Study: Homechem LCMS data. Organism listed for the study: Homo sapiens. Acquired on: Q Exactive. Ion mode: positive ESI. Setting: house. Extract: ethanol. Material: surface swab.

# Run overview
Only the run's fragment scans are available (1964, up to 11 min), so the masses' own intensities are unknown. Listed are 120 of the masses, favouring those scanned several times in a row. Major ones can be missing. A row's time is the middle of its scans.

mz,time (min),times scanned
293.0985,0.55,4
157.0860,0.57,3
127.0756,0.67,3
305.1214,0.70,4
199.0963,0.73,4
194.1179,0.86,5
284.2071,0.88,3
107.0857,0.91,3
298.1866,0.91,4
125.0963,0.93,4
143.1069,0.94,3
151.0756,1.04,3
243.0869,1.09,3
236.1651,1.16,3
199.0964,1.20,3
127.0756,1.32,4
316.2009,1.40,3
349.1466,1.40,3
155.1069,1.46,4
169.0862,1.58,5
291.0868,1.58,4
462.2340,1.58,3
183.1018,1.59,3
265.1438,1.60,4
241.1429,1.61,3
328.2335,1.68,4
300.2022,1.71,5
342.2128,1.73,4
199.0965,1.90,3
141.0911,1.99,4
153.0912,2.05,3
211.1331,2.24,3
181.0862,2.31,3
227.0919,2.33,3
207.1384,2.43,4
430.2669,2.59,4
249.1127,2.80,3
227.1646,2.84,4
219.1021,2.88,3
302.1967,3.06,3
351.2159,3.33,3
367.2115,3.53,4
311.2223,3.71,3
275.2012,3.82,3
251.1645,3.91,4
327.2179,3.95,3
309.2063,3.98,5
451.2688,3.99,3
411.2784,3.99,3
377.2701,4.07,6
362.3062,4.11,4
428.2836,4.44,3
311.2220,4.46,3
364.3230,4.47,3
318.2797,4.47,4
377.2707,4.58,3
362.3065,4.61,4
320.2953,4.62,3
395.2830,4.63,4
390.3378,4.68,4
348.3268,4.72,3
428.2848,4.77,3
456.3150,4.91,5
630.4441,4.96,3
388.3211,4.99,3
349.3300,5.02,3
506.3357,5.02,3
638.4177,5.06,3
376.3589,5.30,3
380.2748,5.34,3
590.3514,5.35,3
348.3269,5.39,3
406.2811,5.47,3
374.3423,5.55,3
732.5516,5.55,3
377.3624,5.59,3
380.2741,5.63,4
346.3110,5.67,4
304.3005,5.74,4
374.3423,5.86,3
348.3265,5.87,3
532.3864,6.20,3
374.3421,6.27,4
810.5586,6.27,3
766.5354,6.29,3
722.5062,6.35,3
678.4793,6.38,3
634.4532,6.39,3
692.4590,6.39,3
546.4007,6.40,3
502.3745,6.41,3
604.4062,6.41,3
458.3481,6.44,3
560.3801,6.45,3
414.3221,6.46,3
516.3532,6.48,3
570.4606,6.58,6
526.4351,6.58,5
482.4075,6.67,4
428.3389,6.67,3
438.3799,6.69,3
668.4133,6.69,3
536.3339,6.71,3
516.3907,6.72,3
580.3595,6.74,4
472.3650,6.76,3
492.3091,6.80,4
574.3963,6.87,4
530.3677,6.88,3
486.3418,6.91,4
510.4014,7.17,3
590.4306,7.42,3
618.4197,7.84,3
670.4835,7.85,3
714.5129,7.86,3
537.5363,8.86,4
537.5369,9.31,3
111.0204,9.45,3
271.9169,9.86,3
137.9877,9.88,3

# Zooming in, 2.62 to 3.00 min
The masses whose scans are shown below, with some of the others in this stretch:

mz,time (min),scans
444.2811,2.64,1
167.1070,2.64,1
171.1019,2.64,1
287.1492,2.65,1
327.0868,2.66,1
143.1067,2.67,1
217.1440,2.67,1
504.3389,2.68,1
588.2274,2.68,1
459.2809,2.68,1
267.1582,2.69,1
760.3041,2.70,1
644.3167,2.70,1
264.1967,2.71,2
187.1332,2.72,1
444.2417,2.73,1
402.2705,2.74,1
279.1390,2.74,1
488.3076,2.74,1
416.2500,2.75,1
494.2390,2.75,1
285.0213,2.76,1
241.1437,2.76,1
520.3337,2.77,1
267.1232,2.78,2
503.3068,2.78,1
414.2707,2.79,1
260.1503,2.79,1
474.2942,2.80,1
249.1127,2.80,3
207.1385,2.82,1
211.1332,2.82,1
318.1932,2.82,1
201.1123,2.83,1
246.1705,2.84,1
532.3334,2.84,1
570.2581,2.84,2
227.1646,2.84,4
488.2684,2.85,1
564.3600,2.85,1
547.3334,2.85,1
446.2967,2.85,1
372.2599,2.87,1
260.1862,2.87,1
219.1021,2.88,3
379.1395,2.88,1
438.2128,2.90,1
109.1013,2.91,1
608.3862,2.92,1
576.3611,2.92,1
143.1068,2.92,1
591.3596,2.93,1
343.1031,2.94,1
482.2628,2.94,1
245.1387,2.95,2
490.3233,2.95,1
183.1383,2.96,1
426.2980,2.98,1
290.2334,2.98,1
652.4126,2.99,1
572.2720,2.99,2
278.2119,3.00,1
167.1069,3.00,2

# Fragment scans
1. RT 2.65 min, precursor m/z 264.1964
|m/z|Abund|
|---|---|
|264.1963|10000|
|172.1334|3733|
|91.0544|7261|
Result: C16H26NO2+; most likely C16H25NO2 as [M+H]+. No structure assigned.
Candidates for C16H25NO2 [M+H]+, with the chance of each:
  Butetamate, CCC(C(=O)OCCN(CC)CC)c1ccccc1 (0.39)
  none of these (0.61)
Assigned peaks:
  264.1963 = precursor
  172.1334 = C9H18NO2+ (C7H8 lost)
  91.0544 = C7H7+

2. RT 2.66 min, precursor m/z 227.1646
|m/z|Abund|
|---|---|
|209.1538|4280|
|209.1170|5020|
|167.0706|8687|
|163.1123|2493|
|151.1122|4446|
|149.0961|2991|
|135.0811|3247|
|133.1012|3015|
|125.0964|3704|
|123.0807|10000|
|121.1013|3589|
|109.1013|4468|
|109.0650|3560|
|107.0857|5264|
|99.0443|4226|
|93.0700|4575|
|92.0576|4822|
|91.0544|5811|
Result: C13H23O3+; most likely C13H22O3 as [M+H]+. No structure assigned.
Candidates for C13H22O3 [M+H]+, with the chance of each:
  CC1=CC(O)CC(C)(C)C1(O)C=CC(C)O (0.10)
  none of these (0.90)
Assigned peaks:
  209.1538 = C13H21O2+ (H2O lost)
  163.1123 = C11H15O+
  151.1122 = C10H15O+ (C3H8O2 lost)
  149.0961 = C10H13O+
  133.1012 = C10H13+
  125.0964 = C8H13O+
  123.0807 = C8H11O+
  121.1013 = C9H13+
  109.1013 = C8H13+
  109.0650 = C7H9O+
  107.0857 = C8H11+
  99.0443 = C5H7O2+
  93.0700 = C7H9+
  91.0544 = C7H7+

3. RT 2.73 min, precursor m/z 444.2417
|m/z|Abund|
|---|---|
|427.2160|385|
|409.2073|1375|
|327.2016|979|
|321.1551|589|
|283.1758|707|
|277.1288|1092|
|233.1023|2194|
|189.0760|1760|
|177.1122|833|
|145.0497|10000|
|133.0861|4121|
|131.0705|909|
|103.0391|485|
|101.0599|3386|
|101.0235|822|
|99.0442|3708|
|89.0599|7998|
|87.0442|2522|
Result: C18H38NO11+; most likely C18H34O11 as [M+NH4]+. No structure assigned.
Candidates for C18H34O11 [M+NH4]+, with the chance of each:
  O=C(O)CCC(=O)OCCOCCOCCOCCOCCOCCOCCO (in silico) (0.15)
  none of these (0.85)
Assigned peaks:
  409.2073 = C18H33O10+ (H2O + NH3 lost)
  327.2016 = C14H31O8+
  283.1758 = C12H27O7+
  233.1023 = C10H17O6+
  189.0760 = C8H13O5+
  177.1122 = C8H17O4+
  145.0497 = C6H9O4+
  133.0861 = C6H13O3+
  131.0705 = C6H11O3+
  103.0391 = C4H7O3+
  101.0599 = C5H9O2+
  101.0235 = C4H5O3+
  99.0442 = C5H7O2+
  89.0599 = C4H9O2+
  87.0442 = C4H7O2+

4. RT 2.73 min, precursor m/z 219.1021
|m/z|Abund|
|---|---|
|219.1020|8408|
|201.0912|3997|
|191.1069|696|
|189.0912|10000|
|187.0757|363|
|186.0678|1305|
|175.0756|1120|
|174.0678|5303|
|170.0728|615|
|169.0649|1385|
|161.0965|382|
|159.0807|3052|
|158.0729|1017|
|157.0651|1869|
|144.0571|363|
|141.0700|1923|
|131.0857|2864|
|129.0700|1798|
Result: Composition C13H15O3+; not identified further.
Assigned peaks:
  219.1020 = precursor
  201.0912 = C13H13O2+ (H2O lost)
  191.1069 = C12H15O2+ (CO lost)
  189.0912 = C12H13O2+ (CH2O lost)
  186.0678 = C12H10O2+•
  175.0756 = C11H11O2+ (C2H4O lost)
  174.0678 = C11H10O2+•
  169.0649 = C12H9O+
  159.0807 = C11H11O+ (C2H4O2 lost)
  158.0729 = C11H10O+•
  157.0651 = C11H9O+ (C2H6O2 lost)
  141.0700 = C11H9+ (C2H6O3 lost)
  131.0857 = C10H11+ (C3H4O3 lost)
  129.0700 = C10H9+ (C3H6O3 lost)

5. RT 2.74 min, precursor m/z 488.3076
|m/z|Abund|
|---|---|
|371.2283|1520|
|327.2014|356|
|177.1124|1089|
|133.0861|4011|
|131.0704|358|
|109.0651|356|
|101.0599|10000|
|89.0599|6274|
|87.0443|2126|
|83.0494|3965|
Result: C21H46NO11+; most likely C21H42O11 as [M+NH4]+. No structure assigned.
Assigned peaks:
  371.2283 = C16H35O9+
  177.1124 = C8H17O4+
  133.0861 = C6H13O3+
  101.0599 = C5H9O2+
  89.0599 = C4H9O2+
  87.0443 = C4H7O2+
  83.0494 = C5H7O+

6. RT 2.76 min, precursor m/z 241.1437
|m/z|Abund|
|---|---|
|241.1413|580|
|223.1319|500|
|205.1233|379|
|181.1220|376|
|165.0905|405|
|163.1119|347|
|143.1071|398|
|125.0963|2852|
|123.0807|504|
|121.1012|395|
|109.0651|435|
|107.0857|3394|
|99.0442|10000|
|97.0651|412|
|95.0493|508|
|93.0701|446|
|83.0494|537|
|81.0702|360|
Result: C13H21O4+; most likely C13H20O4 as [M+H]+. No structure assigned.
Assigned peaks:
  241.1413 = precursor
  165.0905 = C10H13O2+ (C3H8O2 lost)
  125.0963 = C8H13O+
  123.0807 = C8H11O+
  109.0651 = C7H9O+
  107.0857 = C8H11+
  99.0442 = C5H7O2+
  97.0651 = C6H9O+
  95.0493 = C6H7O+
  93.0701 = C7H9+
  83.0494 = C5H7O+

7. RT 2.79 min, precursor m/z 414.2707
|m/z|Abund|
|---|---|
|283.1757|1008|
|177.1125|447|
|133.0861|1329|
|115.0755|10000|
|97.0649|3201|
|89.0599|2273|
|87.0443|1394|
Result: C18H40NO9+; most likely C18H36O9 as [M+NH4]+. No structure assigned.
Candidates for C18H36O9 [M+NH4]+, with the chance of each:
  C=COCCOCCOCCOCCOCCOCCOCCOCCO (0.17)
  CCCC(=O)OCCOCCOCCOCCOCCOCCOCCO (0.08)
  CC(=O)CCOCCOCCOCCOCCOCCOCCOCCO (in silico) (0.04)
  none of these (0.71)
Assigned peaks:
  283.1757 = C12H27O7+
  177.1125 = C8H17O4+
  133.0861 = C6H13O3+
  115.0755 = C6H11O2+
  97.0649 = C6H9O+
  89.0599 = C4H9O2+
  87.0443 = C4H7O2+

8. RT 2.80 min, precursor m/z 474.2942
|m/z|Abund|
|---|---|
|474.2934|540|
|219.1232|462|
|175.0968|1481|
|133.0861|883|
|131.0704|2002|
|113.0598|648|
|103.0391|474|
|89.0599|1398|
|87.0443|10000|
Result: C20H44NO11+; most likely C20H40O11 as [M+NH4]+. No structure assigned.
Candidates for C20H40O11 [M+NH4]+, with the chance of each:
  CC(=O)OCCOCCOCCOCCOCCOCCOCCOCCOCCO (in silico) (0.23)
  none of these (0.77)
Assigned peaks:
  474.2934 = precursor
  219.1232 = C10H19O5+
  175.0968 = C8H15O4+
  133.0861 = C6H13O3+
  131.0704 = C6H11O3+
  113.0598 = C6H9O2+
  103.0391 = C4H7O3+
  89.0599 = C4H9O2+
  87.0443 = C4H7O2+

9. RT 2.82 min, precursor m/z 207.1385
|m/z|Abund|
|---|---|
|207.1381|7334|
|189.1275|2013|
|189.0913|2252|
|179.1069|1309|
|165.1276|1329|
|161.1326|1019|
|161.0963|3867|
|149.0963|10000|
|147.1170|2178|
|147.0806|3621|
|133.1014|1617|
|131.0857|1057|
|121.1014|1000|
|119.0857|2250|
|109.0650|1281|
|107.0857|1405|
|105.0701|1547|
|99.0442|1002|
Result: Composition C13H19O2+; not identified further.
Assigned peaks:
  207.1381 = precursor
  189.1275 = C13H17O+ (H2O lost)
  179.1069 = C11H15O2+ (C2H4 lost)
  165.1276 = C11H17O+ (C2H2O lost)
  161.1326 = C12H17+ (CH2O2 lost)
  161.0963 = C11H13O+ (C2H6O lost)
  149.0963 = C10H13O+ (C3H6O lost)
  147.1170 = C11H15+ (C2H4O2 lost)
  147.0806 = C10H11O+ (C3H8O lost)
  133.1014 = C10H13+ (C3H6O2 lost)
  131.0857 = C10H11+ (C3H8O2 lost)
  121.1014 = C9H13+ (C4H6O2 lost)
  119.0857 = C9H11+ (C4H8O2 lost)
  109.0650 = C7H9O+ (C6H10O lost)
  107.0857 = C8H11+
  105.0701 = C8H9+
  99.0442 = C5H7O2+

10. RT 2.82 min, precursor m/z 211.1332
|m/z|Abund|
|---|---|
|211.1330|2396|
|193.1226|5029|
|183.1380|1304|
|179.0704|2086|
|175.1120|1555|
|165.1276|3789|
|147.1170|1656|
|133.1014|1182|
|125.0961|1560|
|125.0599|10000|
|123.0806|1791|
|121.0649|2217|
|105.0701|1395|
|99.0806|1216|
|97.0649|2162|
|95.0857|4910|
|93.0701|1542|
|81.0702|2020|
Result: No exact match. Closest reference: 5-(6-Methyl-6-hydroxyheptyl)furan-2(5H)-one, CC(C)(O)CCCCCC1C=CC(=O)O1 ([M+H-H2O]+ 195.1380), shifted by +15.9949 (+O). That gives C12H19O3+. The formula is firmer than the structure.
Assigned peaks:
  211.1330 = precursor
  193.1226 = C12H17O2+ (H2O lost)
  175.1120 = C12H15O+ (2 H2O lost)
  165.1276 = C11H17O+ (CH2O2 lost)
  147.1170 = C11H15+ (CH2O2 + H2O lost)
  133.1014 = C10H13+ (C2H6O3 lost)
  125.0961 = C8H13O+ (C4H6O2 lost)
  125.0599 = C7H9O2+ (C5H10O lost)
  123.0806 = C8H11O+ (C4H8O2 lost)
  121.0649 = C8H9O+ (C4H10O2 lost)
  105.0701 = C8H9+
  99.0806 = C6H11O+
  97.0649 = C6H9O+
  95.0857 = C7H11+
  93.0701 = C7H9+
  81.0702 = C6H9+

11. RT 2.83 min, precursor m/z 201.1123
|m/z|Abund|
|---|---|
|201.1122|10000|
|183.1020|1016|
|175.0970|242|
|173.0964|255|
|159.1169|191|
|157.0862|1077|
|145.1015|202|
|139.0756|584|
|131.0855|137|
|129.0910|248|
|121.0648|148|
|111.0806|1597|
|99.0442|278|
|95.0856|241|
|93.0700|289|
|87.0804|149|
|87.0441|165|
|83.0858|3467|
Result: Composition C10H17O4+; not identified further. May be an in-source fragment.
Assigned peaks:
  201.1122 = precursor
  183.1020 = C10H15O3+ (H2O lost)
  175.0970 = C8H15O4+ (C2H2 lost)
  157.0862 = C8H13O3+ (C2H4O lost)
  139.0756 = C8H11O2+ (C2H6O2 lost)
  129.0910 = C7H13O2+ (C3H4O2 lost)
  121.0648 = C8H9O+
  111.0806 = C7H11O+ (C3H6O3 lost)
  99.0442 = C5H7O2+
  95.0856 = C7H11+
  93.0700 = C7H9+
  87.0804 = C5H11O+
  87.0441 = C4H7O2+
  83.0858 = C6H11+

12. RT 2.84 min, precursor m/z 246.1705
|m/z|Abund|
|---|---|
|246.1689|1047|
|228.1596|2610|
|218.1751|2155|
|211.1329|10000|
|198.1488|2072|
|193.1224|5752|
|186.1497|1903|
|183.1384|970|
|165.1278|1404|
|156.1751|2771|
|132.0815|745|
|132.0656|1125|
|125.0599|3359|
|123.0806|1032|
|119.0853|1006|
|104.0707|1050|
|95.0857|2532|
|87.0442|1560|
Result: Composition C12H24NO4+; not identified further.
Assigned peaks:
  246.1689 = precursor
  228.1596 = C12H22NO3+ (H2O lost)
  218.1751 = C11H24NO3+ (CO lost)
  211.1329 = C12H19O3+ (H2O + NH3 lost)
  198.1488 = C11H20NO2+ (CH4O2 lost)
  193.1224 = C12H17O2+ (2 H2O + NH3 lost)
  186.1497 = C10H20NO2+ (C2H4O2 lost)
  183.1384 = C11H19O2+ (CH5NO2 lost)
  165.1278 = C11H17O+
  156.1751 = C10H22N+ (C2H2O4 lost)
  125.0599 = C7H9O2+
  123.0806 = C8H11O+
  119.0853 = C9H11+
  95.0857 = C7H11+
  87.0442 = C4H7O2+

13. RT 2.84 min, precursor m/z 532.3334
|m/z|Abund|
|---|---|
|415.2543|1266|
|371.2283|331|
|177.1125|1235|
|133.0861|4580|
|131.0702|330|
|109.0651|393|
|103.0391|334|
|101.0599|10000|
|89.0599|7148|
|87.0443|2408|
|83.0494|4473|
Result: C23H50NO12+; most likely C23H46O12 as [M+NH4]+. No structure assigned.
Candidates for C23H46O12 [M+NH4]+, with the chance of each:
  COC(=O)CCCOCCOCCOCCOCCOCCOCCOCCOCCOCCO (in silico) (0.04)
  CCOC(=O)CCOCCOCCOCCOCCOCCOCCOCCOCCOCCO (0.04)
  OCCOCCOCCOCCOCCOCCOCCOCCOCCOCCOCC1CO1 (0.03)
  none of these (0.89)
Assigned peaks:
  415.2543 = C18H39O10+
  177.1125 = C8H17O4+
  133.0861 = C6H13O3+
  101.0599 = C5H9O2+
  89.0599 = C4H9O2+
  87.0443 = C4H7O2+
  83.0494 = C5H7O+

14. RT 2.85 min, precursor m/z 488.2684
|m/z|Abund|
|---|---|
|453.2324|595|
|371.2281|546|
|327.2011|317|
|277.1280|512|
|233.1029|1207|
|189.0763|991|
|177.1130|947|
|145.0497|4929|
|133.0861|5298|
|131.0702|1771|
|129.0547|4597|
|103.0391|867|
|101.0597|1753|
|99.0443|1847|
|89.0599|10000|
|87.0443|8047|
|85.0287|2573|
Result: Low-mass fragments fit 133.0861 C6H13O3+, 129.0547 C6H9O3+, 103.0391 C4H7O3+, 101.0597 C5H9O2+, 99.0443 C5H7O2+, 89.0599 C4H9O2+, 87.0443 C4H7O2+, 85.0287 C4H5O2+. Commonly read as 133.0861 (polyethylene glycol unit), 89.0599 (polyethylene glycol unit), though other structures fit. Ranked ion formulas (unconfirmed): C24H42NO7S+ 0.48. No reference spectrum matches.

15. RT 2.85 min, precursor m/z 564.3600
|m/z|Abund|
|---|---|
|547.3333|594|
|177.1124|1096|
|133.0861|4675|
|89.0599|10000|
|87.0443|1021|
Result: Putatively dodecaethylene glycol (C24H50O13, [M+NH4]+): OCCOCCOCCOCCOCCOCCOCCOCCOCCOCCOCCOCCO.
Assigned peaks:
  547.3333 = C24H51O13+ (NH3 lost)
  177.1124 = C8H17O4+ from *CCOCCOCCOCCO
  133.0861 = C6H13O3+ from *CCOCCOCCO
  89.0599 = C4H9O2+ from *CCOCCO
  87.0443 = C4H7O2+

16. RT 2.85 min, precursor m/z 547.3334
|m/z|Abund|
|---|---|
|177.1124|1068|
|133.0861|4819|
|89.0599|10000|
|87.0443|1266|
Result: Appears at about the same time as scan 15, and the two masses fit one molecule, C24H50O13, as [M+NH4]+ there and [M+H]+ here. [M+H]+ of C24H50O13, probably dodecaethylene glycol, OCCOCCOCCOCCOCCOCCOCCOCCOCCOCCOCCOCCO. Likely class: Organooxygen compounds.
Candidates for C24H50O13 [M+H]+, with the chance of each:
  dodecaethylene glycol, OCCOCCOCCOCCOCCOCCOCCOCCOCCOCCOCCOCCO (0.84)
  none of these (0.16)
Assigned peaks:
  177.1124 = C8H17O4+ from *CCOCCOCCOCCO
  133.0861 = C6H13O3+ from *CCOCCOCCO
  89.0599 = C4H9O2+ from *CCOCCO
  87.0443 = C4H7O2+

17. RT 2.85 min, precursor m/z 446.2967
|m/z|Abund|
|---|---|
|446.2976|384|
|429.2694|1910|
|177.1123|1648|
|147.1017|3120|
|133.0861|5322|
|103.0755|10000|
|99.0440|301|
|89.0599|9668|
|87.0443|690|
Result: C19H44NO10+; most likely C19H40O10 as [M+NH4]+. No structure assigned.
Candidates for C19H40O10 [M+NH4]+, with the chance of each:
  nonaethylene glycol monomethyl ether, COCCOCCOCCOCCOCCOCCOCCOCCOCCO (0.50)
  none of these (0.50)
Assigned peaks:
  446.2976 = precursor
  429.2694 = C19H41O10+ (NH3 lost)
  177.1123 = C8H17O4+
  147.1017 = C7H15O3+
  133.0861 = C6H13O3+
  103.0755 = C5H11O2+
  89.0599 = C4H9O2+
  87.0443 = C4H7O2+

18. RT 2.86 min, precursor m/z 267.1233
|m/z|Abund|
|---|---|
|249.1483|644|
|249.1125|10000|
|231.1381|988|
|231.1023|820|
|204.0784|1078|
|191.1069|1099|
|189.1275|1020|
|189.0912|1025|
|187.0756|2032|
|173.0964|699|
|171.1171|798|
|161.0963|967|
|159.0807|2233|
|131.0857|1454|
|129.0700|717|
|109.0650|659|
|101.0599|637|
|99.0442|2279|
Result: Composition C14H19O5+; not identified further.
Assigned peaks:
  249.1125 = C14H17O4+ (H2O lost)
  231.1023 = C14H15O3+ (2 H2O lost)
  204.0784 = C12H12O3+•
  191.1069 = C12H15O2+ (C2H4O3 lost)
  189.1275 = C13H17O+ (CH2O4 lost)
  189.0912 = C12H13O2+ (C2H6O3 lost)
  187.0756 = C12H11O2+
  173.0964 = C12H13O+ (C2H6O4 lost)
  171.1171 = C13H15+ (CH4O5 lost)
  161.0963 = C11H13O+
  159.0807 = C11H11O+
  131.0857 = C10H11+
  129.0700 = C10H9+
  109.0650 = C7H9O+
  101.0599 = C5H9O2+
  99.0442 = C5H7O2+

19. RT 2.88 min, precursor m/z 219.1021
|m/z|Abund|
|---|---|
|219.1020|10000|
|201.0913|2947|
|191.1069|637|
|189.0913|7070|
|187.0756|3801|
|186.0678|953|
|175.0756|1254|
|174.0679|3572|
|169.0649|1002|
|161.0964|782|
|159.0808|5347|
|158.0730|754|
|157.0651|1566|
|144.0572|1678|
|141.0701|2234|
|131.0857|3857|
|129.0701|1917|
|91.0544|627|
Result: Composition C13H15O3+; not identified further.
Assigned peaks:
  219.1020 = precursor
  201.0913 = C13H13O2+ (H2O lost)
  191.1069 = C12H15O2+ (CO lost)
  189.0913 = C12H13O2+ (CH2O lost)
  187.0756 = C12H11O2+ (CH4O lost)
  186.0678 = C12H10O2+•
  175.0756 = C11H11O2+ (C2H4O lost)
  174.0679 = C11H10O2+•
  169.0649 = C12H9O+
  161.0964 = C11H13O+ (C2H2O2 lost)
  159.0808 = C11H11O+ (C2H4O2 lost)
  158.0730 = C11H10O+•
  157.0651 = C11H9O+ (C2H6O2 lost)
  144.0572 = C10H8O+•
  141.0701 = C11H9+ (C2H6O3 lost)
  131.0857 = C10H11+ (C3H4O3 lost)
  129.0701 = C10H9+ (C3H6O3 lost)
  91.0544 = C7H7+

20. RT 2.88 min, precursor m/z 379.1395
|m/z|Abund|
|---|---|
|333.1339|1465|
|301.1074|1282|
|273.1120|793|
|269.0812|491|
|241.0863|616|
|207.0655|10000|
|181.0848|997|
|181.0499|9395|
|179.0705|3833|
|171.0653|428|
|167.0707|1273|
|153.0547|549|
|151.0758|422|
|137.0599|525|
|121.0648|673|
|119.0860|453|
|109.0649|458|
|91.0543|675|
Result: Composition C19H23O8+; not identified further.
Assigned peaks:
  333.1339 = C18H21O6+ (CH2O2 lost)
  301.1074 = C17H17O5+ (C2H6O3 lost)
  273.1120 = C16H17O4+
  269.0812 = C16H13O4+
  241.0863 = C15H13O3+
  207.0655 = C11H11O4+
  181.0499 = C9H9O4+
  179.0705 = C10H11O3+
  171.0653 = C8H11O4+
  167.0707 = C9H11O3+
  153.0547 = C8H9O3+
  151.0758 = C9H11O2+
  137.0599 = C8H9O2+
  121.0648 = C8H9O+
  119.0860 = C9H11+
  109.0649 = C7H9O+
  91.0543 = C7H7+

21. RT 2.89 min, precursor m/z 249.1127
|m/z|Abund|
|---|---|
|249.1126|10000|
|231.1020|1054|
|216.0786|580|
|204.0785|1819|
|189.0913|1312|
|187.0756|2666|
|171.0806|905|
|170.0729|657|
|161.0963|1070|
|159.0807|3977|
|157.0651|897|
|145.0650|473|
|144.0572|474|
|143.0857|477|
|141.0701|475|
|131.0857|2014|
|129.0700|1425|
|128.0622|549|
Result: Composition C14H17O4+; not identified further.
Assigned peaks:
  249.1126 = precursor
  231.1020 = C14H15O3+ (H2O lost)
  216.0786 = C13H12O3+•
  204.0785 = C12H12O3+•
  189.0913 = C12H13O2+ (C2H4O2 lost)
  187.0756 = C12H11O2+ (C2H6O2 lost)
  171.0806 = C12H11O+ (C2H6O3 lost)
  170.0729 = C12H10O+•
  161.0963 = C11H13O+ (C3H4O3 lost)
  159.0807 = C11H11O+ (C3H6O3 lost)
  157.0651 = C11H9O+ (C3H8O3 lost)
  145.0650 = C10H9O+
  144.0572 = C10H8O+•
  143.0857 = C11H11+
  141.0701 = C11H9+
  131.0857 = C10H11+
  129.0700 = C10H9+
  128.0622 = C10H8+•

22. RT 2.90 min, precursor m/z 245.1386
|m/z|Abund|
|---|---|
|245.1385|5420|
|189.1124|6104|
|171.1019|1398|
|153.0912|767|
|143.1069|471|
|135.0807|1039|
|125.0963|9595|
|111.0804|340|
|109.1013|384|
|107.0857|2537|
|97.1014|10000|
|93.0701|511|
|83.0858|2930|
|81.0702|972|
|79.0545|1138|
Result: Composition C12H21O5+; not identified further.
Assigned peaks:
  245.1385 = precursor
  189.1124 = C9H17O4+ (C3H4O lost)
  171.1019 = C9H15O3+ (C3H6O2 lost)
  153.0912 = C9H13O2+ (C3H8O3 lost)
  143.1069 = C8H15O2+
  135.0807 = C9H11O+
  125.0963 = C8H13O+
  107.0857 = C8H11+
  97.1014 = C7H13+
  93.0701 = C7H9+
  83.0858 = C6H11+
  81.0702 = C6H9+
  79.0545 = C6H7+

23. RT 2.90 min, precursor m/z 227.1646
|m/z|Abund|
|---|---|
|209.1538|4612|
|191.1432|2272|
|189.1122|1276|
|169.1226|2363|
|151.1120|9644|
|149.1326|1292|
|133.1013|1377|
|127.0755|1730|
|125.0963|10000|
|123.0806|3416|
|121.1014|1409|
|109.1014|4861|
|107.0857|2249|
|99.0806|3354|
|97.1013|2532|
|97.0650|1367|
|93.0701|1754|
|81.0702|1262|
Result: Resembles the [M+H-H2O]+ spectrum of 10-Hydroxydecanoic acid (O=C(O)CCCCCCCCCO, m/z 171.1380); the precursor differs by +C3H4O. That gives C13H23O3+. The formula is firmer than the structure.
Assigned peaks:
  209.1538 = C13H21O2+ (H2O lost)
  191.1432 = C13H19O+ (2 H2O lost)
  169.1226 = C10H17O2+ (C3H6O lost)
  151.1120 = C10H15O+ (C3H8O2 lost)
  127.0755 = C7H11O2+
  125.0963 = C8H13O+
  123.0806 = C8H11O+
  109.1014 = C8H13+
  107.0857 = C8H11+
  99.0806 = C6H11O+
  97.0650 = C6H9O+
  93.0701 = C7H9+
  81.0702 = C6H9+

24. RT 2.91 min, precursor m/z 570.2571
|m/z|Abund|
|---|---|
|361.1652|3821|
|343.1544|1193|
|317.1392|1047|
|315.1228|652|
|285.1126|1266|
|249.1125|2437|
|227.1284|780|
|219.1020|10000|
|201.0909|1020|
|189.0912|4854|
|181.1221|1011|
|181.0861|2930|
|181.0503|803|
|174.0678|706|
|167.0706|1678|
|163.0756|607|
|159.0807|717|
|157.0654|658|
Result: C27H40NO12+; most likely C27H36O12 as [M+NH4]+. No structure assigned.
Assigned peaks:
  361.1652 = C20H25O6+
  343.1544 = C20H23O5+
  317.1392 = C18H21O5+
  315.1228 = C18H19O5+
  285.1126 = C17H17O4+
  249.1125 = C14H17O4+
  227.1284 = C12H19O4+
  219.1020 = C13H15O3+
  201.0909 = C13H13O2+
  189.0912 = C12H13O2+
  181.1221 = C11H17O2+
  181.0861 = C10H13O3+
  181.0503 = C9H9O4+
  167.0706 = C9H11O3+
  163.0756 = C10H11O2+
  159.0807 = C11H11O+
  157.0654 = C11H9O+

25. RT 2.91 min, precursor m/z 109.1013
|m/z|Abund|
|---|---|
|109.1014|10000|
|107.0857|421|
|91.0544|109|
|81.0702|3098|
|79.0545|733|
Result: Composition C8H13+; not identified further.
Assigned peaks:
  109.1014 = precursor
  81.0702 = C6H9+ (C2H4 lost)
  79.0545 = C6H7+ (C2H6 lost)

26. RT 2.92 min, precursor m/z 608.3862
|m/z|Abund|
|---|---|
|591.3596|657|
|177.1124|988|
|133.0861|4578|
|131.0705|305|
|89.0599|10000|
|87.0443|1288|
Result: Tentative: HO-PEG13-OH (C26H54O14, [M+NH4]+), OCCOCCOCCOCCOCCOCCOCCOCCOCCOCCOCCOCCOCCO, or a close isomer.
Assigned peaks:
  177.1124 = C8H17O4+
  133.0861 = C6H13O3+
  89.0599 = C4H9O2+
  87.0443 = C4H7O2+

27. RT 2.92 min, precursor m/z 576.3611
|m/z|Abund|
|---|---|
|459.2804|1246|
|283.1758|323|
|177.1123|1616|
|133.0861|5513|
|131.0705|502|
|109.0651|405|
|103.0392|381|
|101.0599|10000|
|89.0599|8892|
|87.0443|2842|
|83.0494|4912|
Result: C25H54NO13+; most likely C25H50O13 as [M+NH4]+. No structure assigned.
Candidates for C25H50O13 [M+NH4]+, with the chance of each:
  COC(=O)CCCOCCOCCOCCOCCOCCOCCOCCOCCOCCOCCO (in silico) (0.07)
  CCOC(=O)CCOCCOCCOCCOCCOCCOCCOCCOCCOCCOCCO (0.05)
  COCCOCCOCCOCCOCCOCCOCCOCCOCCOCCOCCC(=O)OC (0.03)
  none of these (0.85)
Assigned peaks:
  459.2804 = C20H43O11+
  177.1123 = C8H17O4+
  133.0861 = C6H13O3+
  131.0705 = C6H11O3+
  109.0651 = C7H9O+
  101.0599 = C5H9O2+
  89.0599 = C4H9O2+
  87.0443 = C4H7O2+
  83.0494 = C5H7O+

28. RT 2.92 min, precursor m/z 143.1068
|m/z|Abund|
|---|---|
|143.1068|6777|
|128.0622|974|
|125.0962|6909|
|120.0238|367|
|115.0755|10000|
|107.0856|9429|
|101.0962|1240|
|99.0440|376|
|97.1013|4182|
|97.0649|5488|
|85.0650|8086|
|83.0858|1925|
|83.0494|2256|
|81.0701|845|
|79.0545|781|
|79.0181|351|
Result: Composition C8H15O2+; not identified further.
Assigned peaks:
  143.1068 = precursor
  125.0962 = C8H13O+ (H2O lost)
  115.0755 = C6H11O2+ (C2H4 lost)
  107.0856 = C8H11+ (2 H2O lost)
  101.0962 = C6H13O+ (C2H2O lost)
  97.1013 = C7H13+ (CH2O2 lost)
  97.0649 = C6H9O+ (C2H6O lost)
  85.0650 = C5H9O+ (C3H6O lost)
  83.0858 = C6H11+ (C2H4O2 lost)
  83.0494 = C5H7O+ (C3H8O lost)
  81.0701 = C6H9+ (C2H6O2 lost)
  79.0545 = C6H7+

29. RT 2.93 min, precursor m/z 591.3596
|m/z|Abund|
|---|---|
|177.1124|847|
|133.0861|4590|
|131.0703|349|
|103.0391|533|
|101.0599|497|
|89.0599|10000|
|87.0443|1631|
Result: Elutes with scan 26, and together they fit one molecule, C26H54O14, as [M+NH4]+ there and [M+H]+ here. Tentative: HO-PEG13-OH (C26H54O14, [M+H]+), C(COCCOCCOCCOCCOCCOCCOCCOCCOCCOCCO)OCCOCCO, or a close isomer.
Assigned peaks:
  177.1124 = C8H17O4+
  133.0861 = C6H13O3+
  131.0703 = C6H11O3+
  89.0599 = C4H9O2+
  87.0443 = C4H7O2+

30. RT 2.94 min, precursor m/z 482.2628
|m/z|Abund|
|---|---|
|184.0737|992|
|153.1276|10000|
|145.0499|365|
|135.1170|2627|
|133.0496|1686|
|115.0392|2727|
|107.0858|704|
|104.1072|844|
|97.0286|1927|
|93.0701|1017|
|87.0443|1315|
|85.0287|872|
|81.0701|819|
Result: Composition C21H40NO11+; not identified further.
Assigned peaks:
  153.1276 = C10H17O+
  135.1170 = C10H15+
  133.0496 = C5H9O4+
  115.0392 = C5H7O3+
  107.0858 = C8H11+
  97.0286 = C5H5O2+
  93.0701 = C7H9+
  87.0443 = C4H7O2+
  85.0287 = C4H5O2+
  81.0701 = C6H9+

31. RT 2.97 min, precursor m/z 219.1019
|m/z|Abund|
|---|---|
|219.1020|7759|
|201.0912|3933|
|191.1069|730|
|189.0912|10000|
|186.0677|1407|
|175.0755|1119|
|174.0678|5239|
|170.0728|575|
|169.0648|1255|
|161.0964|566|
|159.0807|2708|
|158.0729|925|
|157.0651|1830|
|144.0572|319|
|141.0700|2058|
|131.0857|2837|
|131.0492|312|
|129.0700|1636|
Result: Composition C13H15O3+; not identified further.
Assigned peaks:
  219.1020 = precursor
  201.0912 = C13H13O2+ (H2O lost)
  191.1069 = C12H15O2+ (CO lost)
  189.0912 = C12H13O2+ (CH2O lost)
  186.0677 = C12H10O2+•
  175.0755 = C11H11O2+ (C2H4O lost)
  174.0678 = C11H10O2+•
  169.0648 = C12H9O+
  161.0964 = C11H13O+ (C2H2O2 lost)
  159.0807 = C11H11O+ (C2H4O2 lost)
  157.0651 = C11H9O+ (C2H6O2 lost)
  141.0700 = C11H9+ (C2H6O3 lost)
  131.0857 = C10H11+ (C3H4O3 lost)
  129.0700 = C10H9+ (C3H6O3 lost)

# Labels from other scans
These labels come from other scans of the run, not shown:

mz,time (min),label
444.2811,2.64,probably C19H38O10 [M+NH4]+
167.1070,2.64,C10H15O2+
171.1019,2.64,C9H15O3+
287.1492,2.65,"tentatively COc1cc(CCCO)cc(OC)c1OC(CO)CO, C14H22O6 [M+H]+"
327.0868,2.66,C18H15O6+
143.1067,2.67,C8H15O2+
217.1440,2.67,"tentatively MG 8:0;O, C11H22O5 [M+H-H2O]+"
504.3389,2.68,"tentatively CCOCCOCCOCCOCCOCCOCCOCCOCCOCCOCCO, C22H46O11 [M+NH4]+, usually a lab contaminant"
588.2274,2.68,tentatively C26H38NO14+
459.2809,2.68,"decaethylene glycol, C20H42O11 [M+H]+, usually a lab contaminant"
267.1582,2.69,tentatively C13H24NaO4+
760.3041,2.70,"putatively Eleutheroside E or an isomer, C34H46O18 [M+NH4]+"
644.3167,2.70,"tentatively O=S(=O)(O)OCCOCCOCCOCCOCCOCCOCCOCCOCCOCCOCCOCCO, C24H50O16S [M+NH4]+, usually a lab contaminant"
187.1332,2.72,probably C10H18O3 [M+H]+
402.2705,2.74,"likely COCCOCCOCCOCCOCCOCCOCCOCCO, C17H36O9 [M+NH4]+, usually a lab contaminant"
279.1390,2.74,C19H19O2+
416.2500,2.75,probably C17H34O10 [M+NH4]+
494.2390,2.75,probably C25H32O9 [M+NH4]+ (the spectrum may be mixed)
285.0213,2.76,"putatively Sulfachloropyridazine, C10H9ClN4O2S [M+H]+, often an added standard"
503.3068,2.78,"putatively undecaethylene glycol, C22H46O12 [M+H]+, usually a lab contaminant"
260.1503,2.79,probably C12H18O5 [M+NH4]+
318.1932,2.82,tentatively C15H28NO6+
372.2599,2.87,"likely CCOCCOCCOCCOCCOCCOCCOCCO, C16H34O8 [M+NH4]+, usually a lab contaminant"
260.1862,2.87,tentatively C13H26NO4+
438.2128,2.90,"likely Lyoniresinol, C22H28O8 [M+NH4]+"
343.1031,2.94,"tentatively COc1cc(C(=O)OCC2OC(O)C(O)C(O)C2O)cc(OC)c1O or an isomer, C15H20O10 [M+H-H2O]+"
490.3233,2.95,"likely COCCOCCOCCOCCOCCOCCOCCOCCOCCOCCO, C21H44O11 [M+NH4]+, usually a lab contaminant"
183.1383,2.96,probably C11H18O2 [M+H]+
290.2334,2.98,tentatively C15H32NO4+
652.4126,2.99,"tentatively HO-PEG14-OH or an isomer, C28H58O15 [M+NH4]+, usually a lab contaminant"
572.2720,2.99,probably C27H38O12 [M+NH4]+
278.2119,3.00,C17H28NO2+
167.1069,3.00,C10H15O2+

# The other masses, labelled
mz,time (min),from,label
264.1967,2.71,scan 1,probably C16H25NO2 [M+H]+
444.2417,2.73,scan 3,probably C18H34O11 [M+NH4]+
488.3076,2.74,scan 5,probably C21H42O11 [M+NH4]+
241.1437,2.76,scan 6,probably C13H20O4 [M+H]+
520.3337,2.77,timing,"probably [M+NH4]+ of the molecule that gives 503.3068 (putatively undecaethylene glycol), usually a lab contaminant"
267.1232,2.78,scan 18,C14H19O5+
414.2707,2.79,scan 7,probably C18H36O9 [M+NH4]+
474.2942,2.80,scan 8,probably C20H40O11 [M+NH4]+
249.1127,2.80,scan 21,C14H17O4+
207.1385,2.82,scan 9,C13H19O2+
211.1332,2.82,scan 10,C12H19O3+
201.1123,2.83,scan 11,C10H17O4+
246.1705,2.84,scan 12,C12H24NO4+
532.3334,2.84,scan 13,probably C23H46O12 [M+NH4]+
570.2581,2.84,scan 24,probably C27H36O12 [M+NH4]+
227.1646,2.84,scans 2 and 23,probably C13H22O3 [M+H]+
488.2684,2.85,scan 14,unlabelled
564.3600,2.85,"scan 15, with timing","probably [M+NH4]+ of the molecule that gives 547.3334 (likely dodecaethylene glycol), usually a lab contaminant"
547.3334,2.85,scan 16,"likely dodecaethylene glycol, C24H50O13 [M+H]+, usually a lab contaminant"
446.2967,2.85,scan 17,"probably C19H40O10 [M+NH4]+, in a PEG-type series, so probably a contaminant"
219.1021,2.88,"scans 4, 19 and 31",C13H15O3+
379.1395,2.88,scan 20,C19H23O8+
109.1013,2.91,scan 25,C8H13+
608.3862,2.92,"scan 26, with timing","probably [M+NH4]+ of the molecule that gives 591.3596 (tentatively HO-PEG13-OH or an isomer), usually a lab contaminant"
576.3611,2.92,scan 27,probably C25H50O13 [M+NH4]+
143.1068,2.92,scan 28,C8H15O2+
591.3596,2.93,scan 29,"tentatively HO-PEG13-OH or an isomer, C26H54O14 [M+H]+, usually a lab contaminant"
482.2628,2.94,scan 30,C21H40NO11+
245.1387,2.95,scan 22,C12H21O5+
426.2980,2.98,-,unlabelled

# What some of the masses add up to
- At 2.78 min, 2 masses probably come from one molecule, putatively undecaethylene glycol (C22H46O12), usually a lab contaminant: 503.3068 [M+H]+ and 520.3337 [M+NH4]+.
- At 2.85 min, 2 masses probably come from one molecule, likely dodecaethylene glycol (C24H50O13), usually a lab contaminant: 547.3334 [M+H]+ and 564.3600 [M+NH4]+.
- At 2.93 min, 2 masses probably come from one molecule, tentatively HO-PEG13-OH or an isomer (C26H54O14), usually a lab contaminant: 591.3596 [M+H]+ and 608.3862 [M+NH4]+.